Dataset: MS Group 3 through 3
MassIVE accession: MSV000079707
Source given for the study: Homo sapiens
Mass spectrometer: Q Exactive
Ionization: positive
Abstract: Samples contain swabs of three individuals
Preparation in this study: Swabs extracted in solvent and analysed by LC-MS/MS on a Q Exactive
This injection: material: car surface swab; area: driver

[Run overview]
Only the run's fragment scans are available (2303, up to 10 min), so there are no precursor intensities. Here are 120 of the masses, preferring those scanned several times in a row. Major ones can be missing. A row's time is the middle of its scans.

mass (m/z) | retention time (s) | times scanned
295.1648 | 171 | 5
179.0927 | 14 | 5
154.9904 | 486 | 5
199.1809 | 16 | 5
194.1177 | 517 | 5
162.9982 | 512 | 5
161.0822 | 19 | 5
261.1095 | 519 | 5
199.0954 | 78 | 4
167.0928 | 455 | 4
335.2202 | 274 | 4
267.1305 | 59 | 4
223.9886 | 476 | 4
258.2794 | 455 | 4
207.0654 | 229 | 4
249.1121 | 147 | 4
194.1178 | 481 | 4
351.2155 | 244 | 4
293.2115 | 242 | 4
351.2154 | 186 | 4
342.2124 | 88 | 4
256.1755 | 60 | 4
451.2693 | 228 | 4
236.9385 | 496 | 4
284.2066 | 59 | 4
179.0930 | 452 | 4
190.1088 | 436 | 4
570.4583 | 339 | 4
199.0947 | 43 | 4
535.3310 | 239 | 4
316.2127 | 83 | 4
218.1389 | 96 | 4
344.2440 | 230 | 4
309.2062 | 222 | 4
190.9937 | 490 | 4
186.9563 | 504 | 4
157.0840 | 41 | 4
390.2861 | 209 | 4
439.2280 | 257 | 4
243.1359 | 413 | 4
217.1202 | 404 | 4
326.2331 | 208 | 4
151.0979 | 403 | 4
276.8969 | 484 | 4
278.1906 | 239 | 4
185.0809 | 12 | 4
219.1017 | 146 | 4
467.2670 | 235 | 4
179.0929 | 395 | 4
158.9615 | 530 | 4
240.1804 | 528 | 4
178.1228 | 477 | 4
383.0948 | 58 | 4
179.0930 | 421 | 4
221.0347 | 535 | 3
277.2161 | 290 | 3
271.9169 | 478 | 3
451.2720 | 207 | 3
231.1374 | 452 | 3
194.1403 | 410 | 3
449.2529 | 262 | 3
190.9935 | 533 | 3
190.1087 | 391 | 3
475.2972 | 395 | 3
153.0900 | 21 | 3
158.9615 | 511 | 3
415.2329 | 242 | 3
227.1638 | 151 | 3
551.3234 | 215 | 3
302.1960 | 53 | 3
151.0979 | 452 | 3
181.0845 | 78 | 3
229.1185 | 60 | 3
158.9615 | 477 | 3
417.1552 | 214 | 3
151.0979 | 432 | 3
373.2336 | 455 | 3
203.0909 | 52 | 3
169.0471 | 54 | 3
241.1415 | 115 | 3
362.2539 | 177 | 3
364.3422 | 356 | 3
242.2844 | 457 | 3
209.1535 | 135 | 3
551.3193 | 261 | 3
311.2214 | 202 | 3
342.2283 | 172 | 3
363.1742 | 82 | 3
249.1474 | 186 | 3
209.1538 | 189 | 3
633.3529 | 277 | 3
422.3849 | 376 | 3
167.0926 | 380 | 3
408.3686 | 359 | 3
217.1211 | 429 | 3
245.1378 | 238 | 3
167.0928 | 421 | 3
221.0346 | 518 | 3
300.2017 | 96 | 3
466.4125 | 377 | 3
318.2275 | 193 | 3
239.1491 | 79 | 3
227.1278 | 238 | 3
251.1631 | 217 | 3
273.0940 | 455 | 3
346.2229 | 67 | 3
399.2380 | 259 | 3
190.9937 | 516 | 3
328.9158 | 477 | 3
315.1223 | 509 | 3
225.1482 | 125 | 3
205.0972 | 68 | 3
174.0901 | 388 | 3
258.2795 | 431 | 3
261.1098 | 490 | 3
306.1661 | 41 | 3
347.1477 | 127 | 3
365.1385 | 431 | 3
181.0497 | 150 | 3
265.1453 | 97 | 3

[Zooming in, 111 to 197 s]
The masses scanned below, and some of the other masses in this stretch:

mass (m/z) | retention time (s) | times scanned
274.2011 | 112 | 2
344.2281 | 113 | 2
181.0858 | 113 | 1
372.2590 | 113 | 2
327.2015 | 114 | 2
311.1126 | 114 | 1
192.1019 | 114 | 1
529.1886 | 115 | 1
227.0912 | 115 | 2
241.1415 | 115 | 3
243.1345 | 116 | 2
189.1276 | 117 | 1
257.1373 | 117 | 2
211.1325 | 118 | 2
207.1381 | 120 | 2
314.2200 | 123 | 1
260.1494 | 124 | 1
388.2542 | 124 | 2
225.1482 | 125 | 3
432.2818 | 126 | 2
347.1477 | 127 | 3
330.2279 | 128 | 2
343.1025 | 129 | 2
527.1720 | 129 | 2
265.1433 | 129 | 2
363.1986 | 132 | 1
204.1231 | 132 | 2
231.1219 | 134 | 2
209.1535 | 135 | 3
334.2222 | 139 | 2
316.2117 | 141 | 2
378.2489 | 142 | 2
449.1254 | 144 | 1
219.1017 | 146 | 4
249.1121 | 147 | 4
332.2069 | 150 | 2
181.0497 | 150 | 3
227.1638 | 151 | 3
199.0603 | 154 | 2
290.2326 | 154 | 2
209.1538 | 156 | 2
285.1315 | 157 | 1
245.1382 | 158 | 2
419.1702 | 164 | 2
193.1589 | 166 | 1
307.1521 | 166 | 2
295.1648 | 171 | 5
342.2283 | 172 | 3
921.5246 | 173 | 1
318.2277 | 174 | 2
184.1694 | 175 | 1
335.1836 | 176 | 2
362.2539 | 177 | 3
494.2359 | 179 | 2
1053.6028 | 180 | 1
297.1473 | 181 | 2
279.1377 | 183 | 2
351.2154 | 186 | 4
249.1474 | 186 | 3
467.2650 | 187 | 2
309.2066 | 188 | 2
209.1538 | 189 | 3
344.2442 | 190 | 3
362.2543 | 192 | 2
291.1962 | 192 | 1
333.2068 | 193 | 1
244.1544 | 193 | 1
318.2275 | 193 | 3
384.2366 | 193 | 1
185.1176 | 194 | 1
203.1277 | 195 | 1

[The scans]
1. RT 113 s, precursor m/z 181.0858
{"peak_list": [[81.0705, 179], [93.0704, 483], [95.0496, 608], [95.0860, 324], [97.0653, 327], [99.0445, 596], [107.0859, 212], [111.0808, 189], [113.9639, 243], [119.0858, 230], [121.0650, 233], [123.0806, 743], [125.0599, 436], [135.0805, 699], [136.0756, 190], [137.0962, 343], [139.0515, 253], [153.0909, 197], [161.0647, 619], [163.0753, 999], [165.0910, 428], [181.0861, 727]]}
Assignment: Composition C10H13O3+; not identified further.
Peaks:
- m/z 81.0705 C6H9+
- m/z 93.0704 C7H9+
- m/z 95.0496 C6H7O+
- m/z 95.0860 C7H11+
- m/z 97.0653 C6H9O+
- m/z 99.0445 C5H7O2+
- m/z 107.0859 C8H11+
- m/z 111.0808 C7H11O+
- m/z 119.0858 C9H11+
- m/z 121.0650 C8H9O+
- m/z 125.0599 C7H9O2+
- m/z 135.0805 C9H11O+
- m/z 137.0962 C9H13O+
- m/z 153.0909 C9H13O2+
- m/z 163.0753 C10H11O2+
- m/z 181.0861 C10H13O3+ precursor

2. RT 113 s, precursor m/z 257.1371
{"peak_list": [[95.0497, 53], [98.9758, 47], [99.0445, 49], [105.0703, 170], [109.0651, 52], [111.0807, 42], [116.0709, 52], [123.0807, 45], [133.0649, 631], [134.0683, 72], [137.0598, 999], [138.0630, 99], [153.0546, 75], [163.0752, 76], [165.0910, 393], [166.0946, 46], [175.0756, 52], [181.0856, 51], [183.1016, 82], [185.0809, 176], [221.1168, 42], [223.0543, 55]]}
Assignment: Likely formula C13H20O5 ([M+H]+, ion C13H21O5+).
Peaks:
- m/z 95.0497 C6H7O+
- m/z 99.0445 C5H7O2+
- m/z 105.0703 C8H9+
- m/z 109.0651 C7H9O+
- m/z 111.0807 C7H11O+
- m/z 133.0649 C9H9O+
- m/z 137.0598 C8H9O2+
- m/z 153.0546 C8H9O3+
- m/z 163.0752 C10H11O2+
- m/z 165.0910 C10H13O2+
- m/z 175.0756 C11H11O2+
- m/z 181.0856 C10H13O3+
- m/z 183.1016 C10H15O3+
- m/z 185.0809 C9H13O4+
- m/z 221.1168 C13H17O3+
Ranked candidates for C13H20O5 [M+H]+:
- 2-[4-(3-Hydroxypropyl)-2-methoxyphenoxy]-1,3-propanediol, COc1cc(CCCO)ccc1OC(CO)CO 0.18
- not listed 0.82

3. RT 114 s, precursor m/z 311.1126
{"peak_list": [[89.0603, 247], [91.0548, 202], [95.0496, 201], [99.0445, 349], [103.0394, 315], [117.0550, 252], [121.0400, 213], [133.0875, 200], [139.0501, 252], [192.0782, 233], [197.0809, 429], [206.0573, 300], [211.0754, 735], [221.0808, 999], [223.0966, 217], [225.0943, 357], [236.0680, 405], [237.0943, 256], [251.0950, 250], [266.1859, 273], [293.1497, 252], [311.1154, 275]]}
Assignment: Tentative composition C15H19O7+.
Peaks:
- m/z 89.0603 C4H9O2+
- m/z 91.0548 C7H7+
- m/z 95.0496 C6H7O+
- m/z 99.0445 C5H7O2+
- m/z 103.0394 C4H7O3+
- m/z 117.0550 C5H9O3+
- m/z 192.0782 C11H12O3+•
- m/z 197.0809 C10H13O4+
- m/z 206.0573 C11H10O4+•
- m/z 211.0754 C14H11O2+
- m/z 221.0808 C12H13O4+
- m/z 223.0966 C12H15O4+
- m/z 236.0680 C12H12O5+•
- m/z 311.1154 C15H19O7+ precursor
Ranked candidates for C15H22O9 [M+H-2H2O]+:
- aucubin, OCC1=CC(O)C2C=COC(OC3OC(CO)C(O)C(O)C3O)C12 0.10
- not listed 0.90

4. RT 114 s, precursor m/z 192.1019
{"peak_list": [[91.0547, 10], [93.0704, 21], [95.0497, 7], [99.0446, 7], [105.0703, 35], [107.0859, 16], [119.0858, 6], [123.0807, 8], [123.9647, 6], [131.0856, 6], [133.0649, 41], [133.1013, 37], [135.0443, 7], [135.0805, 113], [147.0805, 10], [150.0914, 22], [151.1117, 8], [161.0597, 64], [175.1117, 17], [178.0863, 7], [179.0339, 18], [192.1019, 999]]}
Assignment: Composition C11H14NO2+; not identified further.
Peaks:
- m/z 91.0547 C7H7+
- m/z 93.0704 C7H9+
- m/z 95.0497 C6H7O+
- m/z 99.0446 C5H7O2+
- m/z 105.0703 C8H9+
- m/z 107.0859 C8H11+
- m/z 119.0858 C9H11+
- m/z 131.0856 C10H11+
- m/z 133.0649 C9H9O+
- m/z 133.1013 C10H13+
- m/z 135.0443 C8H7O2+
- m/z 135.0805 C9H11O+
- m/z 147.0805 C10H11O+
- m/z 150.0914 C9H12NO+
- m/z 161.0597 C10H9O2+
- m/z 178.0863 C10H12NO2+
- m/z 192.1019 C11H14NO2+ precursor

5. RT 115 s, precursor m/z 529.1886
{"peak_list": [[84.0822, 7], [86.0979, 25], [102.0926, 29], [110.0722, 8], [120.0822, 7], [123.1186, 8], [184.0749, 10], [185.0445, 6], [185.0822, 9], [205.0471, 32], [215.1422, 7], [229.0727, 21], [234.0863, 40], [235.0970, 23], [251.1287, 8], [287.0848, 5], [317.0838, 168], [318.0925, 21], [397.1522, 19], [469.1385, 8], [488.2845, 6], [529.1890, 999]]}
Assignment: Unknown.

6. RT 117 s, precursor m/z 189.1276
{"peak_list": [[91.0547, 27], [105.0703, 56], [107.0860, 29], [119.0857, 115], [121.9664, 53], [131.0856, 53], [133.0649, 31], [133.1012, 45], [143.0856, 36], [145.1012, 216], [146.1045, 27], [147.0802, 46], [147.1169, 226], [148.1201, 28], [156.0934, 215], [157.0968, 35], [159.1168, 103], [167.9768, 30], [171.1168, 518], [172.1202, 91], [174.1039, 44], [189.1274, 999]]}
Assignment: Composition C13H17O+; not identified further.
Peaks:
- m/z 91.0547 C7H7+
- m/z 105.0703 C8H9+
- m/z 107.0860 C8H11+
- m/z 119.0857 C9H11+
- m/z 131.0856 C10H11+
- m/z 133.0649 C9H9O+
- m/z 133.1012 C10H13+
- m/z 143.0856 C11H11+
- m/z 145.1012 C11H13+
- m/z 147.0802 C10H11O+
- m/z 147.1169 C11H15+
- m/z 156.0934 C12H12+•
- m/z 159.1168 C12H15+
- m/z 171.1168 C13H15+
- m/z 189.1274 C13H17O+ precursor

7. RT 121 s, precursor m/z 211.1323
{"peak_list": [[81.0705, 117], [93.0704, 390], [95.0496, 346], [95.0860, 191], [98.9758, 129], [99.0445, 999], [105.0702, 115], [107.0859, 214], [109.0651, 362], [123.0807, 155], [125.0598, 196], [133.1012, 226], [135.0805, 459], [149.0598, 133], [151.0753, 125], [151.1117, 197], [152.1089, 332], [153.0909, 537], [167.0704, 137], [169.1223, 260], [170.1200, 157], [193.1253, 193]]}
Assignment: Likely formula C12H18O3 ([M+H]+, ion C12H19O3+).
Peaks:
- m/z 81.0705 C6H9+
- m/z 93.0704 C7H9+
- m/z 95.0496 C6H7O+
- m/z 95.0860 C7H11+
- m/z 99.0445 C5H7O2+
- m/z 105.0702 C8H9+
- m/z 107.0859 C8H11+
- m/z 109.0651 C7H9O+
- m/z 125.0598 C7H9O2+
- m/z 133.1012 C10H13+
- m/z 135.0805 C9H11O+
- m/z 149.0598 C9H9O2+
- m/z 151.0753 C9H11O2+
- m/z 151.1117 C10H15O+
- m/z 153.0909 C9H13O2+
- m/z 167.0704 C9H11O3+
- m/z 169.1223 C10H17O2+

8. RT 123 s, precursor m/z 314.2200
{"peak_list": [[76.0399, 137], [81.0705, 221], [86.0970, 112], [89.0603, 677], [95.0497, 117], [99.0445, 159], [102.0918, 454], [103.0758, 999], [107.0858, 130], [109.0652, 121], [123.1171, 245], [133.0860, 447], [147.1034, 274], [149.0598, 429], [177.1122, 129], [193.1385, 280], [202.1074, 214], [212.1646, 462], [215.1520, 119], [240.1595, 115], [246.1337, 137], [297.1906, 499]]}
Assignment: Small ions: 123.1171 C9H15+, 109.0652 C7H9O+, 107.0858 C8H11+, 103.0758 C5H11O2+, 102.0918 C5H12NO+, 99.0445 C5H7O2+, 95.0497 C6H7O+, 89.0603 C4H9O2+, 86.0970 C5H12N+, 81.0705 C6H9+, 76.0399 C2H6NO2+.

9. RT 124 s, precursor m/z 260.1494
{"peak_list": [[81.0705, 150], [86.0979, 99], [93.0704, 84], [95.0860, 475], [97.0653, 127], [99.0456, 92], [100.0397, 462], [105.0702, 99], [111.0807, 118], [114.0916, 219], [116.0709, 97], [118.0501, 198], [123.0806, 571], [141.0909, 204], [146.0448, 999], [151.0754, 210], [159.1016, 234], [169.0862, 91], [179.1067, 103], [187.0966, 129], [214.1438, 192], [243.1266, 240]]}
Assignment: Likely formula C12H21NO5 ([M+H]+, ion C12H22NO5+). Class: Carboxylic acids and derivatives.
Peaks:
- m/z 81.0705 C6H9+
- m/z 93.0704 C7H9+
- m/z 95.0860 C7H11+
- m/z 97.0653 C6H9O+
- m/z 100.0397 C4H6NO2+
- m/z 105.0702 C8H9+
- m/z 111.0807 C7H11O+
- m/z 114.0916 C6H12NO+
- m/z 116.0709 C5H10NO2+
- m/z 118.0501 C4H8NO3+
- m/z 141.0909 C8H13O2+
- m/z 146.0448 C5H8NO4+
- m/z 151.0754 C9H11O2+
- m/z 159.1016 C8H15O3+
- m/z 169.0862 C9H13O3+
- m/z 179.1067 C11H15O2+
- m/z 187.0966 C9H15O4+
- m/z 214.1438 C11H20NO3+

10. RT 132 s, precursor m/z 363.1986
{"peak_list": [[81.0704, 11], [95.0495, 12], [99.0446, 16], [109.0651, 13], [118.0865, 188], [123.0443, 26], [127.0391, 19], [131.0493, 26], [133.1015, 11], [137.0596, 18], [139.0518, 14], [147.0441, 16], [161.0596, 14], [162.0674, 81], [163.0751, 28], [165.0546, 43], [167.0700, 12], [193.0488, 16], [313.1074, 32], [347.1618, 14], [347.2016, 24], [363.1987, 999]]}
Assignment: Composition C15H32NaO8+; not identified further. Another ion of the same compound would help confirm this.

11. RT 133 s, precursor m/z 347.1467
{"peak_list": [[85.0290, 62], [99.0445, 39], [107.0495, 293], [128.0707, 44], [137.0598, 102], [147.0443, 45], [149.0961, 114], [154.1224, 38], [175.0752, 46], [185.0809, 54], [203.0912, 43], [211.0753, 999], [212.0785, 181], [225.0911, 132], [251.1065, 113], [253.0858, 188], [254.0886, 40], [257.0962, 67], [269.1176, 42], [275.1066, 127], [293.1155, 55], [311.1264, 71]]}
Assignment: [M+H]+ of C19H22O6; a weak lead is Oc1ccc2cc1-c1cc(ccc1O)CC(O)C(O)CC(O)C(O)C2 or something close to it.
Peaks:
- m/z 85.0290 C4H5O2+
- m/z 107.0495 C7H7O+
- m/z 137.0598 C8H9O2+
- m/z 147.0443 C9H7O2+
- m/z 149.0961 C10H13O+
- m/z 175.0752 C11H11O2+
- m/z 185.0809 C9H13O4+
- m/z 203.0912 C9H15O5+
- m/z 211.0753 C14H11O2+
- m/z 225.0911 C15H13O2+
- m/z 251.1065 C17H15O2+
- m/z 253.0858 C16H13O3+
- m/z 257.0962 C19H13O+
- m/z 269.1176 C17H17O3+
- m/z 275.1066 C19H15O2+
Ranked candidates for C19H22O6 [M+H]+:
- Oc1ccc2cc1-c1cc(ccc1O)CC(O)C(O)CC(O)C(O)C2 0.35
- Oc1ccc2cc1-c1cc(ccc1O)CC(O)C(O)C(O)CC(O)C2 0.10
- not listed 0.55

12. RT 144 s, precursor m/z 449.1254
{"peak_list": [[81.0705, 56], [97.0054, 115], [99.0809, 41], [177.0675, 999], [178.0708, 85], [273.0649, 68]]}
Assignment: [M+H]+ of C15H31O9P3; best candidate, uncertain: CCC1(COP(C)(=O)OCC2(CC)COP(C)(=O)OC2)COP(C)(=O)OC1.
Peaks:
- m/z 81.0705 C6H9+
- m/z 97.0054 CH6O3P+
- m/z 99.0809 C6H11O+
- m/z 177.0675 C7H14O3P+
- m/z 273.0649 C8H19O6P2+
Ranked candidates for C15H31O9P3 [M+H]+:
- CCC1(COP(C)(=O)OCC2(CC)COP(C)(=O)OC2)COP(C)(=O)OC1 0.68
- not listed 0.32

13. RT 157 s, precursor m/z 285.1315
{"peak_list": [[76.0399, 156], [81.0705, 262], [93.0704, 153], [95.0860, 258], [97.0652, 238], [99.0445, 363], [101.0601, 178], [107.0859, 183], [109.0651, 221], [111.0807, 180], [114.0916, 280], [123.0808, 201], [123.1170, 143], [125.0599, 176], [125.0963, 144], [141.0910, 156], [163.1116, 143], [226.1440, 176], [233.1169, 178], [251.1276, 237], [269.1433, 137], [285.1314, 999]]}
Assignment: Likely formula C12H22O6 ([M+Na]+, ion C12H22NaO6+). Another ion of the same compound would help confirm this.
Peaks:
- m/z 81.0705 C6H9+
- m/z 93.0704 C7H9+
- m/z 95.0860 C7H11+
- m/z 97.0652 C6H9O+
- m/z 99.0445 C5H7O2+
- m/z 101.0601 C5H9O2+
- m/z 107.0859 C8H11+
- m/z 109.0651 C7H9O+
- m/z 111.0807 C7H11O+
- m/z 123.1170 C9H15+
- m/z 125.0599 C7H9O2+
- m/z 141.0910 C8H13O2+
- m/z 163.1116 C11H15O+
- m/z 285.1314 C12H22NaO6+ precursor

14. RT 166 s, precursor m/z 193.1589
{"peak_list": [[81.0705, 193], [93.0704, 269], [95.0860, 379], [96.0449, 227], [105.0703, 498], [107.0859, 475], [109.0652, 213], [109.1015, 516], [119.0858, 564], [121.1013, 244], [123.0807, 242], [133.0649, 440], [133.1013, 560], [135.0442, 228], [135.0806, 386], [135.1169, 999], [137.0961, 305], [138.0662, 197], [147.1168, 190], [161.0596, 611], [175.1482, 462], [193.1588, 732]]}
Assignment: Likely formula C13H20O ([M+H]+, ion C13H21O+).
Peaks:
- m/z 81.0705 C6H9+
- m/z 93.0704 C7H9+
- m/z 95.0860 C7H11+
- m/z 105.0703 C8H9+
- m/z 107.0859 C8H11+
- m/z 109.0652 C7H9O+
- m/z 109.1015 C8H13+
- m/z 119.0858 C9H11+
- m/z 121.1013 C9H13+
- m/z 133.1013 C10H13+
- m/z 135.0806 C9H11O+
- m/z 135.1169 C10H15+
- m/z 137.0961 C9H13O+
- m/z 147.1168 C11H15+
- m/z 175.1482 C13H19+
- m/z 193.1588 C13H21O+ precursor
Ranked candidates for C13H20O [M+H]+:
- Ionone, CC(=O)C=CC1C(C)=CCCC1(C)C 0.09
- 1-(3-methyl-6-prop-1-en-2-ylcyclohex-2-en-1-yl)propan-2-one, C=C(C)C1CCC(C)=CC1CC(C)=O 0.05
- pseudoionone, CC(=O)C=CC=C(C)CCC=C(C)C 0.04
- not listed 0.82

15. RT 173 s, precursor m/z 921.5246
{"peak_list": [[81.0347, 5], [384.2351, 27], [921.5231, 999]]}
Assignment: Likely formula C40H82O21 ([M+Na]+, ion C40H82NaO21+). Another ion of the same compound would help confirm this.
Peaks:
- m/z 81.0347 C5H5O+
- m/z 921.5231 C40H82NaO21+ precursor

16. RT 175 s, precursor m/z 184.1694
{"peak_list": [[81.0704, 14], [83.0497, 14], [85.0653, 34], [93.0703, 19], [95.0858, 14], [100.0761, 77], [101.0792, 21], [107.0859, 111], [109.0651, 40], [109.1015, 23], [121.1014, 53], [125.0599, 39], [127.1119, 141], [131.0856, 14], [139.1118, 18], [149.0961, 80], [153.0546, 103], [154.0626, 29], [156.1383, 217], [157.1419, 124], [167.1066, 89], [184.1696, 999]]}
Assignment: Tentative composition C11H22NO+. May be an in-source fragment.
Peaks:
- m/z 81.0704 C6H9+
- m/z 83.0497 C5H7O+
- m/z 85.0653 C5H9O+
- m/z 93.0703 C7H9+
- m/z 95.0858 C7H11+
- m/z 100.0761 C5H10NO+
- m/z 107.0859 C8H11+
- m/z 109.1015 C8H13+
- m/z 121.1014 C9H13+
- m/z 127.1119 C8H15O+
- m/z 139.1118 C9H15O+
- m/z 156.1383 C9H18NO+
- m/z 184.1696 C11H22NO+ precursor

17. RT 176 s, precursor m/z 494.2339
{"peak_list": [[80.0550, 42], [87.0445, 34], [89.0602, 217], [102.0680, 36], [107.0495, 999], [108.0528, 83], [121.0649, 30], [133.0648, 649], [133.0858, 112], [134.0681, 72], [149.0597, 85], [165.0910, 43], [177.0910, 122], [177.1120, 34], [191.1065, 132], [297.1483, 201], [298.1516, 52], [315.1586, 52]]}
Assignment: Small ions: 107.0495 C7H7O+, 89.0602 C4H9O2+.

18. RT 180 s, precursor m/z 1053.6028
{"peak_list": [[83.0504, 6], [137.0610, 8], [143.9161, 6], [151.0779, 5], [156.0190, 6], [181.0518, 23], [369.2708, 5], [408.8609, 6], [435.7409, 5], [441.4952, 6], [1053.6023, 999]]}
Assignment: Tentative composition C46H94NaO24+. Another ion of the same compound would help confirm this.

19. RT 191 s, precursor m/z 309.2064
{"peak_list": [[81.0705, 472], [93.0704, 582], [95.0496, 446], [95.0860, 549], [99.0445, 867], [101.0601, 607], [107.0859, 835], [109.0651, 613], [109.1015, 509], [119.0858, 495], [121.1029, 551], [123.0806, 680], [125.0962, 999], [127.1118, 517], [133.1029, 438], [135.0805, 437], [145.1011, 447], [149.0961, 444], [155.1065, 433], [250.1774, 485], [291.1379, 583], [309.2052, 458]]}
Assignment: Composition C18H29O4+; not identified further.
Peaks:
- m/z 81.0705 C6H9+
- m/z 93.0704 C7H9+
- m/z 95.0496 C6H7O+
- m/z 95.0860 C7H11+
- m/z 99.0445 C5H7O2+
- m/z 101.0601 C5H9O2+
- m/z 107.0859 C8H11+
- m/z 109.0651 C7H9O+
- m/z 109.1015 C8H13+
- m/z 119.0858 C9H11+
- m/z 127.1118 C8H15O+
- m/z 135.0805 C9H11O+
- m/z 145.1011 C11H13+
- m/z 149.0961 C10H13O+
- m/z 155.1065 C9H15O2+
- m/z 309.2052 C18H29O4+ precursor

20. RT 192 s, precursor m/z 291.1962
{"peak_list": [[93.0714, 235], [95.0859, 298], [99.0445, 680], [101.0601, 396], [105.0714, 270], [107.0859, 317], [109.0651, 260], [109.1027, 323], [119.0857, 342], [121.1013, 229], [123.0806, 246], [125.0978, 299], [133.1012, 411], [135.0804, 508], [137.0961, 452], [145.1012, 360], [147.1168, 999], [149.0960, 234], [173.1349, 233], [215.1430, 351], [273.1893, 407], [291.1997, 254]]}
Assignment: Composition C18H27O3+; not identified further.
Peaks:
- m/z 95.0859 C7H11+
- m/z 99.0445 C5H7O2+
- m/z 101.0601 C5H9O2+
- m/z 107.0859 C8H11+
- m/z 109.0651 C7H9O+
- m/z 119.0857 C9H11+
- m/z 121.1013 C9H13+
- m/z 133.1012 C10H13+
- m/z 135.0804 C9H11O+
- m/z 137.0961 C9H13O+
- m/z 145.1012 C11H13+
- m/z 147.1168 C11H15+
- m/z 149.0960 C10H13O+
- m/z 215.1430 C15H19O+

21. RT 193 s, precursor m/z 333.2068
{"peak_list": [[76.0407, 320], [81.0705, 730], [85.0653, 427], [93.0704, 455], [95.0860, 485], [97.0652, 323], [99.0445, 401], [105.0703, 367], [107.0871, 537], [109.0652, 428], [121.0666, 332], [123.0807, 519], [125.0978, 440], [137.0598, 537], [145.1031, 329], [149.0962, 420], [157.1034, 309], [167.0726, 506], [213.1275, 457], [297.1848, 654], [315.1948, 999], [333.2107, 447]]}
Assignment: Composition C20H29O4+; not identified further.
Peaks:
- m/z 81.0705 C6H9+
- m/z 85.0653 C5H9O+
- m/z 93.0704 C7H9+
- m/z 95.0860 C7H11+
- m/z 97.0652 C6H9O+
- m/z 99.0445 C5H7O2+
- m/z 105.0703 C8H9+
- m/z 109.0652 C7H9O+
- m/z 137.0598 C8H9O2+
- m/z 149.0962 C10H13O+
- m/z 213.1275 C15H17O+
- m/z 297.1848 C20H25O2+
- m/z 315.1948 C20H27O3+
- m/z 333.2107 C20H29O4+ precursor

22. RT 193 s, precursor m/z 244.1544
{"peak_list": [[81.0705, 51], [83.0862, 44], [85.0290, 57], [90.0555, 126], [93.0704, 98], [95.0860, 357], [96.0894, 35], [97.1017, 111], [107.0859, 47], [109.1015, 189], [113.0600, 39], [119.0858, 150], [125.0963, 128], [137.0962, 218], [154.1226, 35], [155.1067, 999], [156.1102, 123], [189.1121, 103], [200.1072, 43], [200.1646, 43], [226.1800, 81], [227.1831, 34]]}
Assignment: Composition C12H22NO4+; not identified further.
Peaks:
- m/z 81.0705 C6H9+
- m/z 83.0862 C6H11+
- m/z 85.0290 C4H5O2+
- m/z 90.0555 C3H8NO2+
- m/z 93.0704 C7H9+
- m/z 95.0860 C7H11+
- m/z 97.1017 C7H13+
- m/z 107.0859 C8H11+
- m/z 109.1015 C8H13+
- m/z 119.0858 C9H11+
- m/z 137.0962 C9H13O+
- m/z 155.1067 C9H15O2+
- m/z 189.1121 C9H17O4+
- m/z 200.1646 C11H22NO2+

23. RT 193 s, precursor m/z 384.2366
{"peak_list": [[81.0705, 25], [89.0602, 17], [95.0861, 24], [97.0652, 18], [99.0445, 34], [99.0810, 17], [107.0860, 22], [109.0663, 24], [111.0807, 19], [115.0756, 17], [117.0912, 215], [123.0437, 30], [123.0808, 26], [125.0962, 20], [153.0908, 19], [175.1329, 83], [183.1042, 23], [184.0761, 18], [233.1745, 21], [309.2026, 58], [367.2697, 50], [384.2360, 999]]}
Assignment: Likely formula C18H35NO6 ([M+Na]+, ion C18H35NNaO6+). Class: Carboxylic acids and derivatives. Another ion of the same compound would help confirm this.
Peaks:
- m/z 81.0705 C6H9+
- m/z 89.0602 C4H9O2+
- m/z 95.0861 C7H11+
- m/z 97.0652 C6H9O+
- m/z 99.0445 C5H7O2+
- m/z 99.0810 C6H11O+
- m/z 107.0860 C8H11+
- m/z 111.0807 C7H11O+
- m/z 115.0756 C6H11O2+
- m/z 117.0912 C6H13O2+
- m/z 123.0437 C7H7O2+
- m/z 153.0908 C9H13O2+
- m/z 175.1329 C9H19O3+
- m/z 183.1042 C13H13N+•
- m/z 233.1745 C12H25O4+
- m/z 384.2360 C18H35NNaO6+ precursor

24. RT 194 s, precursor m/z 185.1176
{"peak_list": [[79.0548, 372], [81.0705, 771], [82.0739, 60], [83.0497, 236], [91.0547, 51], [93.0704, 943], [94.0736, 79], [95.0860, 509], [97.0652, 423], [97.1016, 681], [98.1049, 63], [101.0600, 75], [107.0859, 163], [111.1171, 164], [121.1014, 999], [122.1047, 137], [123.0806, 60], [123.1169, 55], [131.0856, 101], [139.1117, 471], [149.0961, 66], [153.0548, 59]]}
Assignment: Likely formula C10H16O3 ([M+H]+, ion C10H17O3+).
Peaks:
- m/z 79.0548 C6H7+
- m/z 81.0705 C6H9+
- m/z 83.0497 C5H7O+
- m/z 91.0547 C7H7+
- m/z 93.0704 C7H9+
- m/z 95.0860 C7H11+
- m/z 97.0652 C6H9O+
- m/z 97.1016 C7H13+
- m/z 101.0600 C5H9O2+
- m/z 107.0859 C8H11+
- m/z 111.1171 C8H15+
- m/z 121.1014 C9H13+
- m/z 123.1169 C9H15+
- m/z 131.0856 C10H11+
- m/z 139.1117 C9H15O+
- m/z 149.0961 C10H13O+

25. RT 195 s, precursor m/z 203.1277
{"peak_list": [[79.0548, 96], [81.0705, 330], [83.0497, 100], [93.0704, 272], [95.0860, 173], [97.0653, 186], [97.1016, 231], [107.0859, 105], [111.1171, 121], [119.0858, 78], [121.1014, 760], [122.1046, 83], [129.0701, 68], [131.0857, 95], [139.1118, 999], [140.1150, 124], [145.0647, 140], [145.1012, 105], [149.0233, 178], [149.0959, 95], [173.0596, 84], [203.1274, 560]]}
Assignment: Likely formula C10H18O4 ([M+H]+, ion C10H19O4+).
Peaks:
- m/z 79.0548 C6H7+
- m/z 81.0705 C6H9+
- m/z 83.0497 C5H7O+
- m/z 93.0704 C7H9+
- m/z 95.0860 C7H11+
- m/z 97.0653 C6H9O+
- m/z 97.1016 C7H13+
- m/z 107.0859 C8H11+
- m/z 111.1171 C8H15+
- m/z 119.0858 C9H11+
- m/z 121.1014 C9H13+
- m/z 131.0857 C10H11+
- m/z 139.1118 C9H15O+
- m/z 149.0959 C10H13O+
- m/z 203.1274 C10H19O4+ precursor
Ranked candidates for C10H18O4 [M+H]+:
- Sebacic acid, O=C(O)CCCCCCCCC(=O)O 0.39
- not listed 0.61

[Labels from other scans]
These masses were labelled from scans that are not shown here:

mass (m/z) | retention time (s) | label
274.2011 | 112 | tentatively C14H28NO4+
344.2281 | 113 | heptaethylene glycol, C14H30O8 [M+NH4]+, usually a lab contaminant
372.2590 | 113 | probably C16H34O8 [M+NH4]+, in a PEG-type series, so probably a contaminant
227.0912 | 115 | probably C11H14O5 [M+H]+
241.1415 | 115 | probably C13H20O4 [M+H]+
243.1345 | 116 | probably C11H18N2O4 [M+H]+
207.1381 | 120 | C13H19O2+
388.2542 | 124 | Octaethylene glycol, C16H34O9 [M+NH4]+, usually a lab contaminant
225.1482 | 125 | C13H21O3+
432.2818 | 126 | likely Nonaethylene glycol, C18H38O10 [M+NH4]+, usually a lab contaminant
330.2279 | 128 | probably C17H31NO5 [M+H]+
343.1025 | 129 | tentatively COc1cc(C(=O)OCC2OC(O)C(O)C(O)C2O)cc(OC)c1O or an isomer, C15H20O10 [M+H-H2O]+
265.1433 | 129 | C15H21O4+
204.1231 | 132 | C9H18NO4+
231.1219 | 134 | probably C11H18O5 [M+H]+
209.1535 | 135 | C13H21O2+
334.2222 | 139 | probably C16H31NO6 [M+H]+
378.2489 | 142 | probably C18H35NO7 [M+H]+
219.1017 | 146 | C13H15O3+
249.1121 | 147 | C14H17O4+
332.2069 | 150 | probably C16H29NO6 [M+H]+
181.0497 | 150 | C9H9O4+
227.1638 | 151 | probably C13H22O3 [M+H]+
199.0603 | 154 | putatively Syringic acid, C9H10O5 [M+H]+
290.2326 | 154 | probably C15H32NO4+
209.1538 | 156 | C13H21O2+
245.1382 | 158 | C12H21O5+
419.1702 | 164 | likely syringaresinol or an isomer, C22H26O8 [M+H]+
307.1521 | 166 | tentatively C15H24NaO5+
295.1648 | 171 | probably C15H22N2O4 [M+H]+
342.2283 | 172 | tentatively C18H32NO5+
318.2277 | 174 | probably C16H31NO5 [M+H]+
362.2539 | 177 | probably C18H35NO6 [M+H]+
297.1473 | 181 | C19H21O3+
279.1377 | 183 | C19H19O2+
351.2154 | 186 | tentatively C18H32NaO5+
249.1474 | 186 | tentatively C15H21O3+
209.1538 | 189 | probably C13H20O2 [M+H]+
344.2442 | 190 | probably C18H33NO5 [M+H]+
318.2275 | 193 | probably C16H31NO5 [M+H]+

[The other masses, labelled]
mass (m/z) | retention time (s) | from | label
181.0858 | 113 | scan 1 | C10H13O3+
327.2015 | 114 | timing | probably [M+H]+ of the molecule that gives 344.2281 (heptaethylene glycol), usually a lab contaminant
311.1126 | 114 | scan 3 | tentatively C15H19O7+
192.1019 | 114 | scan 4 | C11H14NO2+
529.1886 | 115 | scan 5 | unlabelled
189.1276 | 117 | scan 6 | C13H17O+
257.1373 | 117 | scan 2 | probably C13H20O5 [M+H]+
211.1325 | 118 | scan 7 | probably C12H18O3 [M+H]+
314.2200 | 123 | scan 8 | unlabelled
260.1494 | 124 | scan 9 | probably C12H21NO5 [M+H]+
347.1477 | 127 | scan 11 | tentatively Oc1ccc2cc1-c1cc(ccc1O)CC(O)C(O)CC(O)C(O)C2 or an isomer, C19H22O6 [M+H]+
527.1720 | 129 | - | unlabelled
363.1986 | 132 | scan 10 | probably C15H32NaO8+
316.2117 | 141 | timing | probably [M+H-H2O]+ of the molecule that gives 334.2222 (C16H31NO6)
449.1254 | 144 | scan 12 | tentatively CCC1(COP(C)(=O)OCC2(CC)COP(C)(=O)OC2)COP(C)(=O)OC1, C15H31O9P3 [M+H]+, usually a lab contaminant
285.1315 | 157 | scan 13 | probably C12H22O6 [M+Na]+
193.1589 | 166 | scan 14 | probably C13H20O [M+H]+
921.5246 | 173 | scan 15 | probably C40H82O21 [M+Na]+
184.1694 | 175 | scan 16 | tentatively C11H22NO+
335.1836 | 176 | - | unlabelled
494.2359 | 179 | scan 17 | unlabelled
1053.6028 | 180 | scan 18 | tentatively C46H94NaO24+
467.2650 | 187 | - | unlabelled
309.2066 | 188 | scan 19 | C18H29O4+
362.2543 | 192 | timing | probably [M+H]+ of the molecule that gives 384.2366 (C18H35NO6)
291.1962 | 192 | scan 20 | C18H27O3+
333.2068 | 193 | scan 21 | C20H29O4+
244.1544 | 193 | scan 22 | C12H22NO4+
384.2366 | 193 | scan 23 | probably C18H35NO6 [M+Na]+
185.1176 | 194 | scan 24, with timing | probably [M+H-H2O]+ of the molecule that gives 203.1277 (C10H18O4)
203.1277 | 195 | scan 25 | probably C10H18O4 [M+H]+

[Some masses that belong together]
- At 113 s, 2 masses probably come from one molecule, heptaethylene glycol (C14H30O8), usually a lab contaminant: 344.2281 [M+NH4]+ and 327.2015 [M+H]+.
- At 139 s, 2 masses probably come from one molecule, C16H31NO6: 334.2222 [M+H]+ and 316.2117 [M+H-H2O]+.
- At 193 s, 2 masses probably come from one molecule, C18H35NO6: 384.2366 [M+Na]+ and 362.2543 [M+H]+.
- At 195 s, 2 masses probably come from one molecule, C10H18O4: 203.1277 [M+H]+ and 185.1176 [M+H-H2O]+.